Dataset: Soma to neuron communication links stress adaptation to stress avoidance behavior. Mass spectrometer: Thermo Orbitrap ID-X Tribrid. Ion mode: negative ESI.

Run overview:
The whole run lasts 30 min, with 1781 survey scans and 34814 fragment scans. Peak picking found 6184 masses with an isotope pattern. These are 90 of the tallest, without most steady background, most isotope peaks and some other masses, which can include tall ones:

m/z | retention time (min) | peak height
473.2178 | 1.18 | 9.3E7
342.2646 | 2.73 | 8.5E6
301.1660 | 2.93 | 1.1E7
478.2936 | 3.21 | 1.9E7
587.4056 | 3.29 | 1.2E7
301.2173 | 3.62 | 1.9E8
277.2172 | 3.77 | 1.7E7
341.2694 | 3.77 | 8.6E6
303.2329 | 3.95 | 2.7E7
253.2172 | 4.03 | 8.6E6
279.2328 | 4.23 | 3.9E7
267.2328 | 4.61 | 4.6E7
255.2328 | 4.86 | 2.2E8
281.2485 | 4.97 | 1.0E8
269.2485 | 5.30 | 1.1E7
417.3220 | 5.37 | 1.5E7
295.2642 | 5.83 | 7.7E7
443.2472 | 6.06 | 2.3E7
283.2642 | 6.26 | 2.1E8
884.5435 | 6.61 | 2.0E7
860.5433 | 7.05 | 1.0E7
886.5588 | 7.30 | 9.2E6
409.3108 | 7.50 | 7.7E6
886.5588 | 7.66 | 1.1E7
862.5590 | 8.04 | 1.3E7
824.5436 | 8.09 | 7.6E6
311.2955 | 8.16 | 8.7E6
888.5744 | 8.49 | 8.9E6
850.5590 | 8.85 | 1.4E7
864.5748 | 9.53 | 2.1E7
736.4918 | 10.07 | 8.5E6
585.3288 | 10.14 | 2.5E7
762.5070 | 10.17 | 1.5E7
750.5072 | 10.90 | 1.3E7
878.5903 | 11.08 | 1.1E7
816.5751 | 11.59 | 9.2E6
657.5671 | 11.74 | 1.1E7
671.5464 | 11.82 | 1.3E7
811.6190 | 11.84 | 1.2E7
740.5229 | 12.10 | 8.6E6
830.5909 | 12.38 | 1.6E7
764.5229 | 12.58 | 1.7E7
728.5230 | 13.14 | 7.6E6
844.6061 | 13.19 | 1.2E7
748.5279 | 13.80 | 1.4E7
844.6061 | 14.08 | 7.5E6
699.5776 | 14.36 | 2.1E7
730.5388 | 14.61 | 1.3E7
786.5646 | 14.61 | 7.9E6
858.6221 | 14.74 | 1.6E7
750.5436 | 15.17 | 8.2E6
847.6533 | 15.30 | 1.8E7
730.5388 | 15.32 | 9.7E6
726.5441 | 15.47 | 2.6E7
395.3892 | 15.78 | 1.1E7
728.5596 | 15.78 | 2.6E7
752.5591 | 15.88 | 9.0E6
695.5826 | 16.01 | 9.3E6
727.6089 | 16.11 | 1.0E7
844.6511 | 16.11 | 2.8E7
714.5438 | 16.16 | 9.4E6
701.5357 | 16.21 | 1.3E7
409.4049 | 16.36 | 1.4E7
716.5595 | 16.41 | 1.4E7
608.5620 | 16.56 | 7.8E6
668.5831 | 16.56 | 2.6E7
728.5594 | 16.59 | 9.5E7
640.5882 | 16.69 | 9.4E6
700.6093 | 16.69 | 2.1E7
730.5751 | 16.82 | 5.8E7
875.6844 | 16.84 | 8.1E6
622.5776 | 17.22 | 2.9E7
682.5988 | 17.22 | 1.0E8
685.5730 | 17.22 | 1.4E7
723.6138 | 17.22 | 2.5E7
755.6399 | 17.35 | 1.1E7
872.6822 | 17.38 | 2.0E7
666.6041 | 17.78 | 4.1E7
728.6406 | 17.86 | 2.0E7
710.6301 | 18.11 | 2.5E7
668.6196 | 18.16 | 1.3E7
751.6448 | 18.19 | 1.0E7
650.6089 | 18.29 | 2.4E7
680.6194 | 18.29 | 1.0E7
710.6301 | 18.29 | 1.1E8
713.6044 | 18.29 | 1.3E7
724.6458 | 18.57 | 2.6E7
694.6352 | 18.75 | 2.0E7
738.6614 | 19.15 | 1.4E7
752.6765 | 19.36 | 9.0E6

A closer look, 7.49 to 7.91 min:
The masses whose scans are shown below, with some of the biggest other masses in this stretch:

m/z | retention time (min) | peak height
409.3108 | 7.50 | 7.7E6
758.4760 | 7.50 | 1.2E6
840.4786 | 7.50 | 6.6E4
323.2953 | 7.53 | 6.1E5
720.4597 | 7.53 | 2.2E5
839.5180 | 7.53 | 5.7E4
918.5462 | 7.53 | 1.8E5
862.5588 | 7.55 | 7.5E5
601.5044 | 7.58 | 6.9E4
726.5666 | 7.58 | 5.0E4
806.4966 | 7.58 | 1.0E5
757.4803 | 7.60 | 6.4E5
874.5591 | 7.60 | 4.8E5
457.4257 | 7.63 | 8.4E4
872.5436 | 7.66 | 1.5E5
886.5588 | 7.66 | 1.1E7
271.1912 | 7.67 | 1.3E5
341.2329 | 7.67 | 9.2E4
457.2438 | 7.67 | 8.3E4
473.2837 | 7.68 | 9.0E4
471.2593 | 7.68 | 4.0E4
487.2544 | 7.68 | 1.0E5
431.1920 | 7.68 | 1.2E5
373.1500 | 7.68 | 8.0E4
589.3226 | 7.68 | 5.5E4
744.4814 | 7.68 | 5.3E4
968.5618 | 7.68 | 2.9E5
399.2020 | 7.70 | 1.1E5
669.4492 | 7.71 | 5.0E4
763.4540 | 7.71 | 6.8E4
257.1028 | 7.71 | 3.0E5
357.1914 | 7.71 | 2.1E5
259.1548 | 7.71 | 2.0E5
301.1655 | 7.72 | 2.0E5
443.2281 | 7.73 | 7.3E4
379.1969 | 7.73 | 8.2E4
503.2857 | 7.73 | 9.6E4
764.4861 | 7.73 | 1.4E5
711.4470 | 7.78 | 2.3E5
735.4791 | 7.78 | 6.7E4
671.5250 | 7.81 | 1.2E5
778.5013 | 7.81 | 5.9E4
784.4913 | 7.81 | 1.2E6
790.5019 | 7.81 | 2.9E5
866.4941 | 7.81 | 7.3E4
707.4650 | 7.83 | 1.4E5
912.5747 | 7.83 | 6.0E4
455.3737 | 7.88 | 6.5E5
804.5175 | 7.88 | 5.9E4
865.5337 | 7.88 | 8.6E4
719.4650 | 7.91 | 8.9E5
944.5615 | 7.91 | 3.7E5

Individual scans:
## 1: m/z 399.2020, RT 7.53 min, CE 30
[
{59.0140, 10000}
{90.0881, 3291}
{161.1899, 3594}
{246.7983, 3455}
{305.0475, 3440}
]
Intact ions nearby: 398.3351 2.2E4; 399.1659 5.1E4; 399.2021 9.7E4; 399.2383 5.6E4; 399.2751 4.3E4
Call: Tentative composition C20H31O8-. Some main peaks are unassigned, so the spectrum may be mixed. The spectrum may be mixed.

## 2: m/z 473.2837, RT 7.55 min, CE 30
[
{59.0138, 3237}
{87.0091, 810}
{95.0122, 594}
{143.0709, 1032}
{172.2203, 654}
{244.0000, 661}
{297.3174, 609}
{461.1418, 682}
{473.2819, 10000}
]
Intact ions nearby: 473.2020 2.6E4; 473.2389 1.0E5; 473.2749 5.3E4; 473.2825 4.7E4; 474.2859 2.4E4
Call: Ranked ion formulas (unconfirmed): C27H41N2O3S-, score 0.14. The spectrum may be mixed.

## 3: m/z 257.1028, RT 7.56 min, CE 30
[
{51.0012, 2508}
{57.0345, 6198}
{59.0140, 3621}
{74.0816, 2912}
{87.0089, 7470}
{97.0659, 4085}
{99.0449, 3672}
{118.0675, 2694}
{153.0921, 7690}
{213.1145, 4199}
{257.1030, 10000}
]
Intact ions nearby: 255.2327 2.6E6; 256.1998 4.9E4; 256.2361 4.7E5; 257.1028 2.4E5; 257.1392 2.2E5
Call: The ion is C12H17O6-. (p = 0.99).
Annotated peaks: 57.0345 C3H5O-; 59.0140 C2H3O2-; 87.0089 C3H3O3-; 97.0659 C6H9O-; 99.0449 C5H7O2-; 153.0921 C9H13O2-; 257.1030 precursor

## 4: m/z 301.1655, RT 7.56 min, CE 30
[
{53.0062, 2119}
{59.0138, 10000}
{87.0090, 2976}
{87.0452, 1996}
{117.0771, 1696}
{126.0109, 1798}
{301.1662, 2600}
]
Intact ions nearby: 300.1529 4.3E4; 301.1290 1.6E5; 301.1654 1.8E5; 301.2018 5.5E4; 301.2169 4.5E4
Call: The ion is C15H25O6-. (p = 0.99).
Annotated peaks: 59.0138 C2H3O2-; 87.0090 C3H3O3-; 87.0452 C4H7O2-; 301.1662 precursor

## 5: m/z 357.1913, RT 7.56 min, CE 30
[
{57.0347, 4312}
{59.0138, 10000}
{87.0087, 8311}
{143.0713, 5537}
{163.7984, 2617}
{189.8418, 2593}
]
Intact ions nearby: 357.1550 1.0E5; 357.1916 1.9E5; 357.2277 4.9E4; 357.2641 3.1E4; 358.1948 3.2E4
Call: The ion is C18H29O7-. (p = 0.99).
Annotated peaks: 57.0347 C3H5O-; 59.0138 C2H3O2-; 87.0087 C3H3O3-; 143.0713 C7H11O3-

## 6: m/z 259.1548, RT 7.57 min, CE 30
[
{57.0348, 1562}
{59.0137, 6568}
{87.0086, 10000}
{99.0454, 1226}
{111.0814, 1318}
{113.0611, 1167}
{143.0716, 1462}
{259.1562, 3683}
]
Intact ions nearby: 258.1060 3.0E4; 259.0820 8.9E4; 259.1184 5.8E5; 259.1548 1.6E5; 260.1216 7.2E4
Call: The ion is C13H23O5-. (p = 1.00).
Annotated peaks: 57.0348 C3H5O-; 59.0137 C2H3O2-; 87.0086 C3H3O3-; 99.0454 C5H7O2-; 111.0814 C7H11O-; 113.0611 C6H9O2-; 143.0716 C7H11O3-; 259.1562 precursor

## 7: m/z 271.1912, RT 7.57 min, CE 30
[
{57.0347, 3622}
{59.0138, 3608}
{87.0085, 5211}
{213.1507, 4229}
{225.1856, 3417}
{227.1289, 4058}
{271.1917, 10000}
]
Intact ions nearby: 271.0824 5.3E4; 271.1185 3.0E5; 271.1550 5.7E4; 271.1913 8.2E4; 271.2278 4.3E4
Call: The ion is C15H27O4-. (p = 0.99).
Annotated peaks: 57.0347 C3H5O-; 59.0138 C2H3O2-; 87.0085 C3H3O3-; 225.1856 C14H25O2- loss of CH2O2; 227.1289 C12H19O4- loss of C3H8; 271.1917 precursor

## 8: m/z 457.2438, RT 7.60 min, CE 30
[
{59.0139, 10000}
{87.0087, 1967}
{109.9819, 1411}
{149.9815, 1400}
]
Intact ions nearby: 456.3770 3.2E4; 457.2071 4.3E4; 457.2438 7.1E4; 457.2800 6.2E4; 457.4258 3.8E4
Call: Tentative composition C23H37O9-. (p = 0.72) The spectrum may be mixed.
Annotated peaks: 59.0139 C2H3O2-; 87.0087 C3H3O3-

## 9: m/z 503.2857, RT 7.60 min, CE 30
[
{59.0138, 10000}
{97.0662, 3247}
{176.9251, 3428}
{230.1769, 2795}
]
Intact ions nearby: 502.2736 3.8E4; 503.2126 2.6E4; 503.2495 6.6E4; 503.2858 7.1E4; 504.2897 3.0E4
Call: The ion is C25H43O10-. This ion alone may not settle the call. (p = 0.90).
Annotated peaks: 59.0138 C2H3O2-; 97.0662 C6H9O-

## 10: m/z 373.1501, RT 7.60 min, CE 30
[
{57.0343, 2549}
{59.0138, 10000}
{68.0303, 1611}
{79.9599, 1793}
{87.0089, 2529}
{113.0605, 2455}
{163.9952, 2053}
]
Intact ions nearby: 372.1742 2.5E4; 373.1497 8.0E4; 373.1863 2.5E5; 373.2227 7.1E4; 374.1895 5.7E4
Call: The ion is C17H25O9-. A better scan would help confirm this. (p = 0.90) The spectrum may be mixed.
Annotated peaks: 57.0343 C3H5O-; 59.0138 C2H3O2-; 87.0089 C3H3O3-; 113.0605 C6H9O2-

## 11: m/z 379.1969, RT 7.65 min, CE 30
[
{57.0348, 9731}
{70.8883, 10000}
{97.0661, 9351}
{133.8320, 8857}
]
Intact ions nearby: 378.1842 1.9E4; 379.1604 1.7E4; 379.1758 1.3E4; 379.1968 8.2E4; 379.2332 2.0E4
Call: Tentative composition C17H31O9-. A better scan would help confirm this. (p = 0.88).
Annotated peaks: 57.0348 C3H5O-; 97.0661 C6H9O-

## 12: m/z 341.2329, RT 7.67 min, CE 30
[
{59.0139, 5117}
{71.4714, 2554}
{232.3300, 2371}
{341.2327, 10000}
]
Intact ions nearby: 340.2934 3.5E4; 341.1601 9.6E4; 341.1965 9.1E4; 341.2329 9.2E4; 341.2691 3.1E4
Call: The ion is C19H33O5-. A better scan would help confirm this. (p = 0.97) The spectrum may be mixed.
Annotated peaks: 59.0139 C2H3O2-; 341.2327 precursor

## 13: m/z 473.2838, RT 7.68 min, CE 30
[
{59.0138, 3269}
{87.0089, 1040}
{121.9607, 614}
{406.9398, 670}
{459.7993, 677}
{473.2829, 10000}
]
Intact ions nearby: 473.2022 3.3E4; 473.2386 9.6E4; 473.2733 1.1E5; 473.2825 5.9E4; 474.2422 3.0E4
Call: Ranked ion formulas (unconfirmed): C27H41N2O3S-, score 0.11. The spectrum may be mixed.

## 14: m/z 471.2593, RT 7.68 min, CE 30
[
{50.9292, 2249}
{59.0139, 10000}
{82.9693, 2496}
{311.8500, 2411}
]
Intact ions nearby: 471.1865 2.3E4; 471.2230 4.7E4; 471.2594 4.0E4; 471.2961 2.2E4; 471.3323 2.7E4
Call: Tentative composition C24H39O9-. This ion alone may not settle the call. (p = 0.64) The spectrum may be mixed.
Annotated peaks: 59.0139 C2H3O2-

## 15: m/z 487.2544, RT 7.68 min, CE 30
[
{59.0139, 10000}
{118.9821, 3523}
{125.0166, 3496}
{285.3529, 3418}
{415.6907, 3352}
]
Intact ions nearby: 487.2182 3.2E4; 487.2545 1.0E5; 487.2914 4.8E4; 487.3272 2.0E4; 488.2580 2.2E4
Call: Tentative composition C24H39O10-. A better scan would help confirm this. Some main peaks are unassigned, so the spectrum may be mixed.

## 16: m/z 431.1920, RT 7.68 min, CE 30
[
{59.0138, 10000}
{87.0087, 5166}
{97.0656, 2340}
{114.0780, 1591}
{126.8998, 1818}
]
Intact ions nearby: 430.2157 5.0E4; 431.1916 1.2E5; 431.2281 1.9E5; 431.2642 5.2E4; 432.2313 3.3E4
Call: Tentative composition C20H31O10-. (p = 0.83) The spectrum may be mixed.
Annotated peaks: 59.0138 C2H3O2-; 87.0087 C3H3O3-; 97.0656 C6H9O-

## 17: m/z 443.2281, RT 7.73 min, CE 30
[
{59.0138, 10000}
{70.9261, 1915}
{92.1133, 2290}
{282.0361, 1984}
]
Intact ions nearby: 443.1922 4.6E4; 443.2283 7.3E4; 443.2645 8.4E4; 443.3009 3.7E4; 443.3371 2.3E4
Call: The ion is C22H35O9-. This ion alone may not settle the call. (p = 0.91).
Annotated peaks: 59.0138 C2H3O2-

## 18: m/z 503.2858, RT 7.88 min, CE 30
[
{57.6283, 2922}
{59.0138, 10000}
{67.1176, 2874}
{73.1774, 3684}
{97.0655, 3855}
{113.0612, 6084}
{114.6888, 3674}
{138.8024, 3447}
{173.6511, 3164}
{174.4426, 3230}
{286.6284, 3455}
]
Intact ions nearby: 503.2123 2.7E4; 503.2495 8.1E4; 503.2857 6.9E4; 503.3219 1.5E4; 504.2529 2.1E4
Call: Tentative composition C25H43O10-. This ion alone may not settle the call. Some main peaks are unassigned, so the spectrum may be mixed. The spectrum may be mixed.

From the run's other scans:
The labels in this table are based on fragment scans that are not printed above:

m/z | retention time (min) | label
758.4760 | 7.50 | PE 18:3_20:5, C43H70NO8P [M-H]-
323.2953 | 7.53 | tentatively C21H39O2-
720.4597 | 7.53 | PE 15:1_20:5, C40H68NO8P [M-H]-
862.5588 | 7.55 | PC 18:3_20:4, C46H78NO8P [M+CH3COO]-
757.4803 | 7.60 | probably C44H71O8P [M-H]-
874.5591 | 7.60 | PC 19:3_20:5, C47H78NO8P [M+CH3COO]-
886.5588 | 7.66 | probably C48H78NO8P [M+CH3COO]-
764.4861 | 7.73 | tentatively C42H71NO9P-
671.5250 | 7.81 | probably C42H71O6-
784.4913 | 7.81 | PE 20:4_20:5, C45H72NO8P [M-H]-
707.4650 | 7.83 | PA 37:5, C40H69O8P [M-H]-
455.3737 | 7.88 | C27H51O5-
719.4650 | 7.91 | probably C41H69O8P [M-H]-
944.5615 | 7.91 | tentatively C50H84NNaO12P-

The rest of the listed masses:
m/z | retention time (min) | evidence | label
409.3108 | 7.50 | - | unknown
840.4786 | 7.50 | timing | probably [M-H+CH3COONa]- of the molecule that gives 758.4760 (PE 18:3_20:5)
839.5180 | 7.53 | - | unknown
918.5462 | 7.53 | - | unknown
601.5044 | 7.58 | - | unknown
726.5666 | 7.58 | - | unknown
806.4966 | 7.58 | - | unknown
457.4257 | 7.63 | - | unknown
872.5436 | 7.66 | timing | probably [M+HCOO]- of the molecule that gives 886.5588 (C48H78NO8P)
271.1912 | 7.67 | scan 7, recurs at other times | C15H27O4- (perhaps background, or a peak's tail)
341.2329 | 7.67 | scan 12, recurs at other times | probably C19H33O5- (the spectrum may be mixed) (perhaps background, or a peak's tail)
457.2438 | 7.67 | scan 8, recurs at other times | tentatively C23H37O9- (the spectrum may be mixed) (perhaps background, or a peak's tail)
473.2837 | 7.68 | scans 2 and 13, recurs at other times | unknown (perhaps background, or a peak's tail)
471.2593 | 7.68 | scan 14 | tentatively C24H39O9- (the spectrum may be mixed)
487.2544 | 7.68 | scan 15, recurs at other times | tentatively C24H39O10- (the spectrum may be mixed) (perhaps background, or a peak's tail)
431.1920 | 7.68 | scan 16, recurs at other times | tentatively C20H31O10- (the spectrum may be mixed) (perhaps background, or a peak's tail)
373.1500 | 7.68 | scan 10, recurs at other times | probably C17H25O9- (the spectrum may be mixed) (perhaps background, or a peak's tail)
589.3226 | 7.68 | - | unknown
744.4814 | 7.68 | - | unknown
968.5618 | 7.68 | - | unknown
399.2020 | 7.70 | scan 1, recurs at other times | tentatively C20H31O8- (the spectrum may be mixed) (perhaps background, or a peak's tail)
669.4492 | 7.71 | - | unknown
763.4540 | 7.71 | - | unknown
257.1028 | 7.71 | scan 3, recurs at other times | C12H17O6- (perhaps background, or a peak's tail)
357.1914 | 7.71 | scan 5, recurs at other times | C18H29O7- (perhaps background, or a peak's tail)
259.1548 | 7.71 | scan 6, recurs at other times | C13H23O5- (perhaps background, or a peak's tail)
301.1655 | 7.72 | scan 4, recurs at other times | C15H25O6- (perhaps background, or a peak's tail)
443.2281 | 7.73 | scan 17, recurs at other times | probably C22H35O9- (perhaps background, or a peak's tail)
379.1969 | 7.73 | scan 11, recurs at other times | tentatively C17H31O9- (perhaps background, or a peak's tail)
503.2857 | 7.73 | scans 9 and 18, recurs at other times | probably C25H43O10- (perhaps background, or a peak's tail)
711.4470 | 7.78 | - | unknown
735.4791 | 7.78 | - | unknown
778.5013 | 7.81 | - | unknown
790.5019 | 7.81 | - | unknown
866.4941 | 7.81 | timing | probably [M-H+CH3COONa]- of the molecule that gives 784.4913 (PE 20:4_20:5)
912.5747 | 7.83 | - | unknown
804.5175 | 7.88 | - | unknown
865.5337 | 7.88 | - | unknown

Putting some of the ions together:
- At 7.50 min, 2 masses probably come from one molecule, PE 18:3_20:5 (C43H70NO8P): 758.4760 [M-H]- and 840.4786 [M-H+CH3COONa]-.
- At 7.66 min, 2 masses probably come from one molecule, C48H78NO8P: 886.5588 [M+CH3COO]- and 872.5436 [M+HCOO]-.
- At 7.81 min, 2 masses probably come from one molecule, PE 20:4_20:5 (C45H72NO8P): 784.4913 [M-H]- and 866.4941 [M-H+CH3COONa]-.